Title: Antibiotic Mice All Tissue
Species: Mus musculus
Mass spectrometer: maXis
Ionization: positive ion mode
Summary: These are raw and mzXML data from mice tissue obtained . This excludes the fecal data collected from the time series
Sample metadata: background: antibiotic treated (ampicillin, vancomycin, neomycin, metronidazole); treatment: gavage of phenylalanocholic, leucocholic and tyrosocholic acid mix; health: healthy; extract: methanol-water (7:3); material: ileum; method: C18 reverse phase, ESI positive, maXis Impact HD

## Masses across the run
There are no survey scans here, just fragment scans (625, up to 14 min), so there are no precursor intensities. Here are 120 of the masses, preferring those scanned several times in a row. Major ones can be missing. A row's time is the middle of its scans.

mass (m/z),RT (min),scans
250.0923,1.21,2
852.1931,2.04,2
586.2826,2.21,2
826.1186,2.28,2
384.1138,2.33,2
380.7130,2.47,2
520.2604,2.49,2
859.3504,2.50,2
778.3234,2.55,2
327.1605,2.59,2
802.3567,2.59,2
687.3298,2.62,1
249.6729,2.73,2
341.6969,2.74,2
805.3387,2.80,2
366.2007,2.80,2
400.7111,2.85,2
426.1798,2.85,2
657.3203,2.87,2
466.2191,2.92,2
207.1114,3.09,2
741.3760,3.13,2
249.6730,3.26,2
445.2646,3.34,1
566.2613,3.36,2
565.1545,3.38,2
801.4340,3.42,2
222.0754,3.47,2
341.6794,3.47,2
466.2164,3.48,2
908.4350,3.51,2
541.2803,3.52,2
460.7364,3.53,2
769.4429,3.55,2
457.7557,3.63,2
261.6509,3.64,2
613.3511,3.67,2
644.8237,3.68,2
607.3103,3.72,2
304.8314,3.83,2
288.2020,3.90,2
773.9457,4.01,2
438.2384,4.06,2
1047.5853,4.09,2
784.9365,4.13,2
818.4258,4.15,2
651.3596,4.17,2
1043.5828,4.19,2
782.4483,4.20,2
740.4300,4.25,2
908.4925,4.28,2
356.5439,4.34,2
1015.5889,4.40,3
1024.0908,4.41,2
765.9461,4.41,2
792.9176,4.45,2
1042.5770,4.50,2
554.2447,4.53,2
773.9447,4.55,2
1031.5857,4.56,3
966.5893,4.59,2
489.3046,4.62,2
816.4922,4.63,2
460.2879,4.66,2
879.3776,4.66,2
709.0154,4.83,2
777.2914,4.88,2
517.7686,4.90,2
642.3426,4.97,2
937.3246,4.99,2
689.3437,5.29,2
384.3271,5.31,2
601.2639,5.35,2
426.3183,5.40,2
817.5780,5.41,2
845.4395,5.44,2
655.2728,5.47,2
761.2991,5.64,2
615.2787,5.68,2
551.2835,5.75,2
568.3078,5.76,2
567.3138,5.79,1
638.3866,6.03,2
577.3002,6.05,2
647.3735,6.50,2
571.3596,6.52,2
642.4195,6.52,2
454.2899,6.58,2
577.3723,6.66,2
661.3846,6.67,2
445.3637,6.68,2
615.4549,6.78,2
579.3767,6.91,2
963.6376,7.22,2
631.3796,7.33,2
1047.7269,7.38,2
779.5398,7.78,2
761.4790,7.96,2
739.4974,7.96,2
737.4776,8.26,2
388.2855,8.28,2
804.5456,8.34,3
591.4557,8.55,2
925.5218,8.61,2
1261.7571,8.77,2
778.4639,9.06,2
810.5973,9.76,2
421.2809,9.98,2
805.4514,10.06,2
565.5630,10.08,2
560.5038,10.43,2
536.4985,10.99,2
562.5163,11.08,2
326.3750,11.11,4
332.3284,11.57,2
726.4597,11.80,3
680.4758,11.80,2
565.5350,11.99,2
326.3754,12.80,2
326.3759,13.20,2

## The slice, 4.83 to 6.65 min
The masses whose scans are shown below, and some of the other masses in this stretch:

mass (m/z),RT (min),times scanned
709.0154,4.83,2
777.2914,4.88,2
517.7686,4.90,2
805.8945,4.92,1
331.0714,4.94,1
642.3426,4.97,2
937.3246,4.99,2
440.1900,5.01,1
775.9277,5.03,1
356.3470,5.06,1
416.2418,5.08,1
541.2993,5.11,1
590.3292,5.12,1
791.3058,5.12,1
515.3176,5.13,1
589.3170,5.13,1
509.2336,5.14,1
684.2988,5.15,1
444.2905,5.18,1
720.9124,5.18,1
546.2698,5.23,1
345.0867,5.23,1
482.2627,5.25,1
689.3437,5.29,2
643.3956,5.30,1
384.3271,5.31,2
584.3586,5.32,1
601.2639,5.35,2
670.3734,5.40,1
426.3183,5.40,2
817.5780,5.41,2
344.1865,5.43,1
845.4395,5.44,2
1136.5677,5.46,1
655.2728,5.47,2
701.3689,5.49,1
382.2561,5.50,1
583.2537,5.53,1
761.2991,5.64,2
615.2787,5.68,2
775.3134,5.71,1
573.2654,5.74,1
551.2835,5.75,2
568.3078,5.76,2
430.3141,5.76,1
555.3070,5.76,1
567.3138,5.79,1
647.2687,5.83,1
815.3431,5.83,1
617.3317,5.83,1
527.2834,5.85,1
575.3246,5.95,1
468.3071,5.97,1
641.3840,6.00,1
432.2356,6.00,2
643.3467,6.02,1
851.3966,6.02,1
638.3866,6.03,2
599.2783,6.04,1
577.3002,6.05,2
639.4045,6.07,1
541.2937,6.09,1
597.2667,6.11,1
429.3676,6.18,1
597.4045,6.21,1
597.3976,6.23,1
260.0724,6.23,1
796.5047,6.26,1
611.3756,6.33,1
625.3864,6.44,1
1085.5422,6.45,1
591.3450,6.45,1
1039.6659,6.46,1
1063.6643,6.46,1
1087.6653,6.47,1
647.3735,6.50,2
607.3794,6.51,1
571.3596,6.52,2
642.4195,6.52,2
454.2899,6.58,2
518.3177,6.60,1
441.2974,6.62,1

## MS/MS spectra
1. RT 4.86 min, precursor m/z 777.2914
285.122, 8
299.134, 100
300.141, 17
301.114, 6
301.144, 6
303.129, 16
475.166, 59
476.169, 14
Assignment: C39H45N4O13+; most likely C39H44N4O13 as [M+H]+. No structure assigned. Class: Tetrapyrroles and derivatives.
Assigned peaks: m/z 285.122 C16H17N2O3+

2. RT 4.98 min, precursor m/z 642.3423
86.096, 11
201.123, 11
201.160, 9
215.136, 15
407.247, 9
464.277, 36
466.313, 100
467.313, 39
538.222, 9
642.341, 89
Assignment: C32H52NO12+; most likely C32H51NO12 as [M+H]+. No structure assigned. A better scan would help confirm this.
Assigned peaks: m/z 642.341 precursor; m/z 467.313 C30H43O4+; m/z 466.313 C26H44NO6+ loss of C6H8O6; m/z 464.277 C29H38NO4+; m/z 86.096 C5H12N+
Possible structures for C32H51NO12 [M+H]+ (probability): 0.12 C[N+](C)(C)CC(CC(=O)[O-])OC(=O)CCCCCCCCCCCCc1cc(O)cc(OC2OC(C(=O)O)C(O)C(O)C2O)c1 (in silico); 0.88 none of these

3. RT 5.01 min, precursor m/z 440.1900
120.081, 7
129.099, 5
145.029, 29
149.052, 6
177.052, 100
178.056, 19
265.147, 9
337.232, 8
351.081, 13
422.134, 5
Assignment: Fragments with one fitting formula: 120.081 C8H10N+. No formula scored well. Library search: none.

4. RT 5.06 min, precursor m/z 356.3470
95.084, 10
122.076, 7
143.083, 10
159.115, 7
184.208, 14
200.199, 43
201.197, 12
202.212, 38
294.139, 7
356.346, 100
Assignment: No formula scored well. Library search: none.

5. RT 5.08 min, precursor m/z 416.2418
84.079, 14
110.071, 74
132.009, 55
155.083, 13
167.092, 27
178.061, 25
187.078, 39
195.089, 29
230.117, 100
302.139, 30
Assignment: No formula scored well. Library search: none.

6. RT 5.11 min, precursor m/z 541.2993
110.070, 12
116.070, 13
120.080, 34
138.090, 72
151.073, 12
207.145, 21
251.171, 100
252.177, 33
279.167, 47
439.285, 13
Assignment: Ion formula probably C29H41N4O6+. A better scan would help confirm this.
Assigned peaks: m/z 251.171 C9H23N4O4+; m/z 207.145 C7H19N4O3+; m/z 120.080 C8H10N+; m/z 116.070 C5H10NO2+; m/z 110.070 C5H8N3+

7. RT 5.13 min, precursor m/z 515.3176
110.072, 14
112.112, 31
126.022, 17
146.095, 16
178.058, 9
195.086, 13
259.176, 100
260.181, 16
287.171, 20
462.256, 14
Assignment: Ion formula probably C28H43N4O5+. A better scan would help confirm this.
Assigned peaks: m/z 287.171 C12H23N4O4+; m/z 259.176 C11H23N4O3+; m/z 195.086 C8H11N4O2+; m/z 146.095 C10H12N+; m/z 112.112 C7H14N+; m/z 110.072 C5H8N3+
Possible structures for C28H42N4O5 [M+H]+ (probability): 0.11 CC(C)CC1NCCN(C(Cc2ccccc2)C(=O)N2CCC(CC(N)=O)C2C(=O)OC(C)(C)C)C1=O; 0.89 none of these

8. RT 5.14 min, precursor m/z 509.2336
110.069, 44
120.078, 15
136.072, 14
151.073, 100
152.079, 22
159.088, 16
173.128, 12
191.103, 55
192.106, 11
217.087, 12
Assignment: No formula scored well. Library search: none.

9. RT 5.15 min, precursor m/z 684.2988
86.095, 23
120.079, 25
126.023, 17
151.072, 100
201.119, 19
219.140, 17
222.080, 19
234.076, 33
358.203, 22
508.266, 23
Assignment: Losses from the precursor: C6H8O6 to 508.266. Fragments with one fitting formula: 86.095 C5H12N+. No formula scored well. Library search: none.

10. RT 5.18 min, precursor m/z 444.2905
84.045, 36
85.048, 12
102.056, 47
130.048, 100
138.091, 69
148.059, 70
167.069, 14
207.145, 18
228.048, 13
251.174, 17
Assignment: Likely 2-(17-carboxyheptadecanoylamino)pentanedioic acid, O=C(O)CCCCCCCCCCCCCCCCC(=O)NC(CCC(=O)O)C(=O)O or a close isomer (C23H41NO7, [M+H]+). Class: Carboxylic acids and derivatives.
Assigned peaks: m/z 228.048 C9H10NO6+; m/z 167.069 C9H11O3+; m/z 148.059 C5H10NO4+; m/z 138.091 C8H12NO+; m/z 130.048 C5H8NO3+; m/z 102.056 C4H8NO2+; m/z 84.045 C4H6NO+

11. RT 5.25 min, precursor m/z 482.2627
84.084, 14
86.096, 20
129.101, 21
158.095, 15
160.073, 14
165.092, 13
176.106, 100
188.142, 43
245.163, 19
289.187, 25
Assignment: Fragments with one fitting formula: 86.096 C5H12N+. No formula scored well. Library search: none.

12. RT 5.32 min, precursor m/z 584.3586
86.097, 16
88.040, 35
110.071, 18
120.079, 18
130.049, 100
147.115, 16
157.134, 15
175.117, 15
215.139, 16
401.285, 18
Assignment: Fragments with one fitting formula: 157.134 C8H17N2O+, 88.040 C3H6NO2+, 86.097 C5H12N+. No formula scored well. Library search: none.

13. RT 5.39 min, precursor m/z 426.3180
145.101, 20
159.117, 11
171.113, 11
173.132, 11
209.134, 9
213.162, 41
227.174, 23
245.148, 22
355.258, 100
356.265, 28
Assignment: Ion formula C24H44NO5+; adduct and structure open. A better scan would help confirm this. Some main peaks are unassigned, so the spectrum may be mixed.

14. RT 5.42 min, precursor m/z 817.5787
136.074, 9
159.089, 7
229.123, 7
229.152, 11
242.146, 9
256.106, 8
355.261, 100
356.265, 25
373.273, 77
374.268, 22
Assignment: Ion formula C48H81O10+; adduct and structure open.
Assigned peaks: m/z 373.273 C24H37O3+; m/z 355.261 C24H35O2+; m/z 229.123 C15H17O2+

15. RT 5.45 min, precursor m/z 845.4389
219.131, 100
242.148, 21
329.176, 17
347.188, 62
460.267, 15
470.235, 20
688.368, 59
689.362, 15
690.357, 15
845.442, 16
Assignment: No formula scored well. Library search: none.

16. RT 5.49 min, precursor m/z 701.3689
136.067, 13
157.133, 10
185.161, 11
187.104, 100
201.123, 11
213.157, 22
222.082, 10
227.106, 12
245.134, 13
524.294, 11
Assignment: No formula scored well. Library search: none.

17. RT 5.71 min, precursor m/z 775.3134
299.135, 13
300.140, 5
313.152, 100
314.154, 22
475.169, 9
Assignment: C40H47N4O12+; most likely C40H46N4O12 as [M+H]+. No structure assigned. Class: Tetrapyrroles and derivatives.

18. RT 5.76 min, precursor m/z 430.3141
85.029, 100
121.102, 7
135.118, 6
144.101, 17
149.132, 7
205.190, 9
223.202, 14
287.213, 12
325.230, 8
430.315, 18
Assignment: CAR 16:1;O2, C23H43NO6, [M+H]+; acylcarnitine by its class-specific fragments.
Assigned peaks: m/z 430.315 precursor; m/z 149.132 C11H17+; m/z 144.101 C7H14NO2+; m/z 135.118 C10H15+; m/z 121.102 C9H13+; m/z 85.029 C4H5O2+

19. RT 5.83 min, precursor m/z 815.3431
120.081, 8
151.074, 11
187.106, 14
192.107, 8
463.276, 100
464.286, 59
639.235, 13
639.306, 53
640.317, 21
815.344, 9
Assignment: Fragments with one fitting formula: 120.081 C8H10N+. No formula scored well. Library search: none.

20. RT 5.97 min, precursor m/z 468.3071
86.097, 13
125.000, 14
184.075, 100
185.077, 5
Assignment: Ion formula C22H47NO7P+; adduct and structure open. Class: Glycerophospholipids.
Assigned peaks: m/z 184.075 C12H10NO+; m/z 125.000 C2H6O4P+; m/z 86.097 C5H12N+

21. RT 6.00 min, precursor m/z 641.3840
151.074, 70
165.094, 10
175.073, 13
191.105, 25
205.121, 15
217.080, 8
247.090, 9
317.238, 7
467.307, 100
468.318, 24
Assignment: Ion formula probably C34H57O11+. A better scan would help confirm this. Some main peaks are unassigned, so the spectrum may be mixed.

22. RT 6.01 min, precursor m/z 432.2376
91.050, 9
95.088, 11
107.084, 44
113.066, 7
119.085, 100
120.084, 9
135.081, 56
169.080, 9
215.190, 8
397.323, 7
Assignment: Ion formula C24H34NO6+; adduct and structure open.
Assigned peaks: m/z 135.081 C9H11O+; m/z 119.085 C9H11+; m/z 107.084 C8H11+

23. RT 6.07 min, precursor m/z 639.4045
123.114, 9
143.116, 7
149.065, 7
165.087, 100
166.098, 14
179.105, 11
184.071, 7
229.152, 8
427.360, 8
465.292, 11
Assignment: Ion formula C35H59O10+; adduct and structure open. A better scan would help confirm this. Some main peaks are unassigned, so the spectrum may be mixed.

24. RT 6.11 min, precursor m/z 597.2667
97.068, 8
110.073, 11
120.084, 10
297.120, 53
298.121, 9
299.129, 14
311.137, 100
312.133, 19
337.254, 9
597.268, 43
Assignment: Ion formula probably C34H37N4O6+. A better scan would help confirm this.
Assigned peaks: m/z 597.268 precursor; m/z 312.133 C17H18N3O3+

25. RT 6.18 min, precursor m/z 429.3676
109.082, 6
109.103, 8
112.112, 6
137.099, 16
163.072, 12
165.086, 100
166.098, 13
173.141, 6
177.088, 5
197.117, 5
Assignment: Ion formula C29H49O2+; adduct and structure open. A better scan would help confirm this. Some main peaks are unassigned, so the spectrum may be mixed.

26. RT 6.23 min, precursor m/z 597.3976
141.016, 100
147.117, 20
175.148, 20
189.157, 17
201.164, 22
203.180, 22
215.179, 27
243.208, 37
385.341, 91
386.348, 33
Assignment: C33H57O9+; most likely C33H56O9 as [M+H]+. No structure assigned. Class: Steroids and steroid derivatives.
Assigned peaks: m/z 385.341 C27H45O+; m/z 243.208 C18H27+; m/z 215.179 C16H23+; m/z 203.180 C15H23+; m/z 201.164 C15H21+; m/z 175.148 C13H19+; m/z 147.117 C11H15+

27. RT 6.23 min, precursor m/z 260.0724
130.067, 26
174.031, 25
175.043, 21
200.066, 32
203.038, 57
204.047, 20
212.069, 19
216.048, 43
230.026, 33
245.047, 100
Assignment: Losses from the precursor: CH4S to 212.069. No formula scored well. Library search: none.

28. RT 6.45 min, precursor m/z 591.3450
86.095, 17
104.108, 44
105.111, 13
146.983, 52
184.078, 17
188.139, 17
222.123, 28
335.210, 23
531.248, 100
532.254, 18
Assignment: Fragments with one fitting formula: 104.108 C5H14NO+, 86.095 C5H12N+. No formula scored well. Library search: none.

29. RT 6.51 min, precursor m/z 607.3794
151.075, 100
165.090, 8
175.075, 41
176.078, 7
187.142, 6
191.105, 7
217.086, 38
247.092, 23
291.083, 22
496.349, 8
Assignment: Ion formula probably C34H55O9+. This ion alone may not settle the call.
Assigned peaks: m/z 291.083 C15H15O6+; m/z 217.086 C13H13O3+; m/z 191.105 C12H15O2+; m/z 175.075 C11H11O2+; m/z 165.090 C10H13O2+; m/z 151.075 C9H11O2+

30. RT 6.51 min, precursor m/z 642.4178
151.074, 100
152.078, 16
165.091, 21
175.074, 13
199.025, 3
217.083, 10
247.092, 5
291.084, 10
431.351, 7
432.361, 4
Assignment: C34H60NO10+; most likely C34H56O10 as [M+NH4]+. No structure assigned. Class: Prenol lipids.
Assigned peaks: m/z 432.361 C31H46N+; m/z 431.351 C28H47O3+; m/z 291.084 C15H15O6+; m/z 217.083 C13H13O3+; m/z 175.074 C11H11O2+; m/z 165.091 C10H13O2+; m/z 151.074 C9H11O2+

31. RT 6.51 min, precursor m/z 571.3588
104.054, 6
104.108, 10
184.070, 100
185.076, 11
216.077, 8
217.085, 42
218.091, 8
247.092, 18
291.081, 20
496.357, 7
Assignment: Ion formula probably C30H53NO7P+. The selected precursor is its M+1 isotope peak.

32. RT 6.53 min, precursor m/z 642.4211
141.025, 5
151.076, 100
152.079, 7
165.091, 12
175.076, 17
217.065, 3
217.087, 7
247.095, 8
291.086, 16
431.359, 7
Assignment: C34H60NO10+; most likely C34H56O10 as [M+NH4]+. No structure assigned. Class: Prenol lipids.
Assigned peaks: m/z 291.086 C15H15O6+; m/z 247.095 C14H15O4+; m/z 217.087 C13H13O3+; m/z 175.076 C11H11O2+; m/z 165.091 C10H13O2+; m/z 151.076 C9H11O2+

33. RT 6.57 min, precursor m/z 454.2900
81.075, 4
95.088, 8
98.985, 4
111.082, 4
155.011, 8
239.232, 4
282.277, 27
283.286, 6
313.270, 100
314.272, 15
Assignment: Fragments are those of a lysophosphatidylethanolamine. Mass fits LPE 16:0, C21H44NO7P, as [M+H]+. The spectrum gives chain length, not branching or attachment site.
Assigned peaks: m/z 313.270 C19H37O3+ loss of C2H8NO4P; m/z 282.277 C18H36NO+ loss of C3H9O6P; m/z 111.082 C7H11O+

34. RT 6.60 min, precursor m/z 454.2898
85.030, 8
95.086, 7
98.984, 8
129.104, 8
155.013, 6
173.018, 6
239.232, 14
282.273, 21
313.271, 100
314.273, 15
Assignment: Lipid: LPE 16:0 (C21H44NO7P, [M+H]+). The spectrum gives chain length, not branching or attachment site.
Assigned peaks: m/z 313.271 C19H37O3+ loss of C2H8NO4P; m/z 98.984 H4O4P+; m/z 95.086 C7H11+

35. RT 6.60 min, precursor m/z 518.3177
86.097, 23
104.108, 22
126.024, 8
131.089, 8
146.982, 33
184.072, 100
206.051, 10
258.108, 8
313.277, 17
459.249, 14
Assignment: Ion formula C24H50NNaO7P+; adduct and structure open. Class: Glycerophospholipids. A better scan would help confirm this.
Assigned peaks: m/z 459.249 C21H41NaO7P+ loss of C3H9N; m/z 146.982 C2H5NaO4P+; m/z 104.108 C5H14NO+; m/z 86.097 C5H12N+

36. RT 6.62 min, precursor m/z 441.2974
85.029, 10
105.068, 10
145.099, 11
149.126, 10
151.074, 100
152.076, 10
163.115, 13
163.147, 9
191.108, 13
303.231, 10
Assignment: Ion formula probably C28H41O4+.
Assigned peaks: m/z 303.231 C20H31O2+ loss of C8H10O2; m/z 163.147 C12H19+; m/z 151.074 C9H11O2+; m/z 145.099 C11H13+; m/z 105.068 C8H9+; m/z 85.029 C4H5O2+

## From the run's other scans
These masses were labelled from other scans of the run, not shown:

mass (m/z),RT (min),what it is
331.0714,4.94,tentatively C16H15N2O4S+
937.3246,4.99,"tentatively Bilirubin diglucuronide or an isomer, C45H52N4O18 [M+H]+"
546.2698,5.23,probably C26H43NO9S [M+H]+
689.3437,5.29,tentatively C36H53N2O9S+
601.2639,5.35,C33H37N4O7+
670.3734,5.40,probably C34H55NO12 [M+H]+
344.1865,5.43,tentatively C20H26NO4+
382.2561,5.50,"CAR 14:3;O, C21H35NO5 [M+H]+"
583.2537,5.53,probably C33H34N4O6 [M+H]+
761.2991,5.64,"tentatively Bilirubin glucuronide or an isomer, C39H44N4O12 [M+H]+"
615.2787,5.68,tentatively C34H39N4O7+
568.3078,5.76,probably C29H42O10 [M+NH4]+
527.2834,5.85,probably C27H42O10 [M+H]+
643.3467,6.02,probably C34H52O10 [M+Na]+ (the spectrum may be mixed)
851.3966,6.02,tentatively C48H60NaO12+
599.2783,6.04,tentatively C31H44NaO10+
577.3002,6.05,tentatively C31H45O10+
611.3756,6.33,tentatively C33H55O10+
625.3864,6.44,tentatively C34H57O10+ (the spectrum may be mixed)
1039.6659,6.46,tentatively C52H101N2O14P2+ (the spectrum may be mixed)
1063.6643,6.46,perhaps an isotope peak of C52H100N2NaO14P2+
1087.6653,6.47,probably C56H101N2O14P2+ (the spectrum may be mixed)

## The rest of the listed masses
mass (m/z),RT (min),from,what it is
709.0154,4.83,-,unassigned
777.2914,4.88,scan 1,probably C39H44N4O13 [M+H]+
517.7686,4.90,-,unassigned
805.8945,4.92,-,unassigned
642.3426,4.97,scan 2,probably C32H51NO12 [M+H]+
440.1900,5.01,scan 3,unassigned
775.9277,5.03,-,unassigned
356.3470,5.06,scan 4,unassigned
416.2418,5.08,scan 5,unassigned
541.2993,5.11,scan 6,tentatively C29H41N4O6+
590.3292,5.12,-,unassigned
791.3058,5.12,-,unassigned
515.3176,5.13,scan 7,tentatively C28H43N4O5+
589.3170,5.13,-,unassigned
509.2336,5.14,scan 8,unassigned
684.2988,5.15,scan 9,unassigned
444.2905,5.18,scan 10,"likely 2-(17-carboxyheptadecanoylamino)pentanedioic acid or an isomer, C23H41NO7 [M+H]+"
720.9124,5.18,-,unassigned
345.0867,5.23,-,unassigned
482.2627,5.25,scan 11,unassigned
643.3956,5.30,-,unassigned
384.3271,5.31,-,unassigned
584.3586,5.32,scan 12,unassigned
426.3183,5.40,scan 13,probably C24H44NO5+ (the spectrum may be mixed)
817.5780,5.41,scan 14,C48H81O10+
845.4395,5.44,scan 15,unassigned
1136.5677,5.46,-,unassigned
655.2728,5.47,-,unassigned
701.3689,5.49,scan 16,unassigned
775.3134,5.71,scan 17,probably C40H46N4O12 [M+H]+
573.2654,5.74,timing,probably [M+Na]+ of the molecule that gives 568.3078 (C29H42O10)
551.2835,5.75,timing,probably [M+H]+ of the molecule that gives 568.3078 (C29H42O10)
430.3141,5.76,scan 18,"CAR 16:1;O2, C23H43NO6 [M+H]+"
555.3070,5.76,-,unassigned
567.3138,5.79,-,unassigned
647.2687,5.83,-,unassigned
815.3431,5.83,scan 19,unassigned
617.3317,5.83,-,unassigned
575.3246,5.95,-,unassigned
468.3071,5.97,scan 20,C22H47NO7P+
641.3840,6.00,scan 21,tentatively C34H57O11+ (the spectrum may be mixed)
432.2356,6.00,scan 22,C24H34NO6+
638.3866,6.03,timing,probably [M+NH4]+ of the molecule that gives 643.3467 (C34H52O10)
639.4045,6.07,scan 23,probably C35H59O10+ (the spectrum may be mixed)
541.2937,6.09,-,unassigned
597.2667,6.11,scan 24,tentatively C34H37N4O6+
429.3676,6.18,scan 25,probably C29H49O2+ (the spectrum may be mixed)
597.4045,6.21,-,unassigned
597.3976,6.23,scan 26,probably C33H56O9 [M+H]+
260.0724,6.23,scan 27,unassigned
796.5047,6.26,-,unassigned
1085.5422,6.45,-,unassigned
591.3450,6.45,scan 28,unassigned
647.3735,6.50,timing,probably [M+Na]+ of the molecule that gives 642.4195 (C34H56O10)
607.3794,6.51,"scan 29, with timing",probably [M+H-H2O]+ of the molecule that gives 642.4195 (C34H56O10)
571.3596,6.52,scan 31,perhaps an isotope peak of C30H53NO7P+
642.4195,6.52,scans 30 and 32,probably C34H56O10 [M+NH4]+
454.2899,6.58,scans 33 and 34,"LPE 16:0, C21H44NO7P [M+H]+"
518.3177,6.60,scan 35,probably C24H50NNaO7P+
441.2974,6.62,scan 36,tentatively C28H41O4+

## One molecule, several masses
- At 5.76 min, 3 masses probably come from one molecule, C29H42O10: 568.3078 [M+NH4]+, 551.2835 [M+H]+ and 573.2654 [M+Na]+.
- At 6.02 min, 2 masses probably come from one molecule, C34H52O10: 643.3467 [M+Na]+ and 638.3866 [M+NH4]+.
- At 6.52 min, 3 masses probably come from one molecule, C34H56O10: 642.4195 [M+NH4]+, 647.3735 [M+Na]+ and 607.3794 [M+H-H2O]+.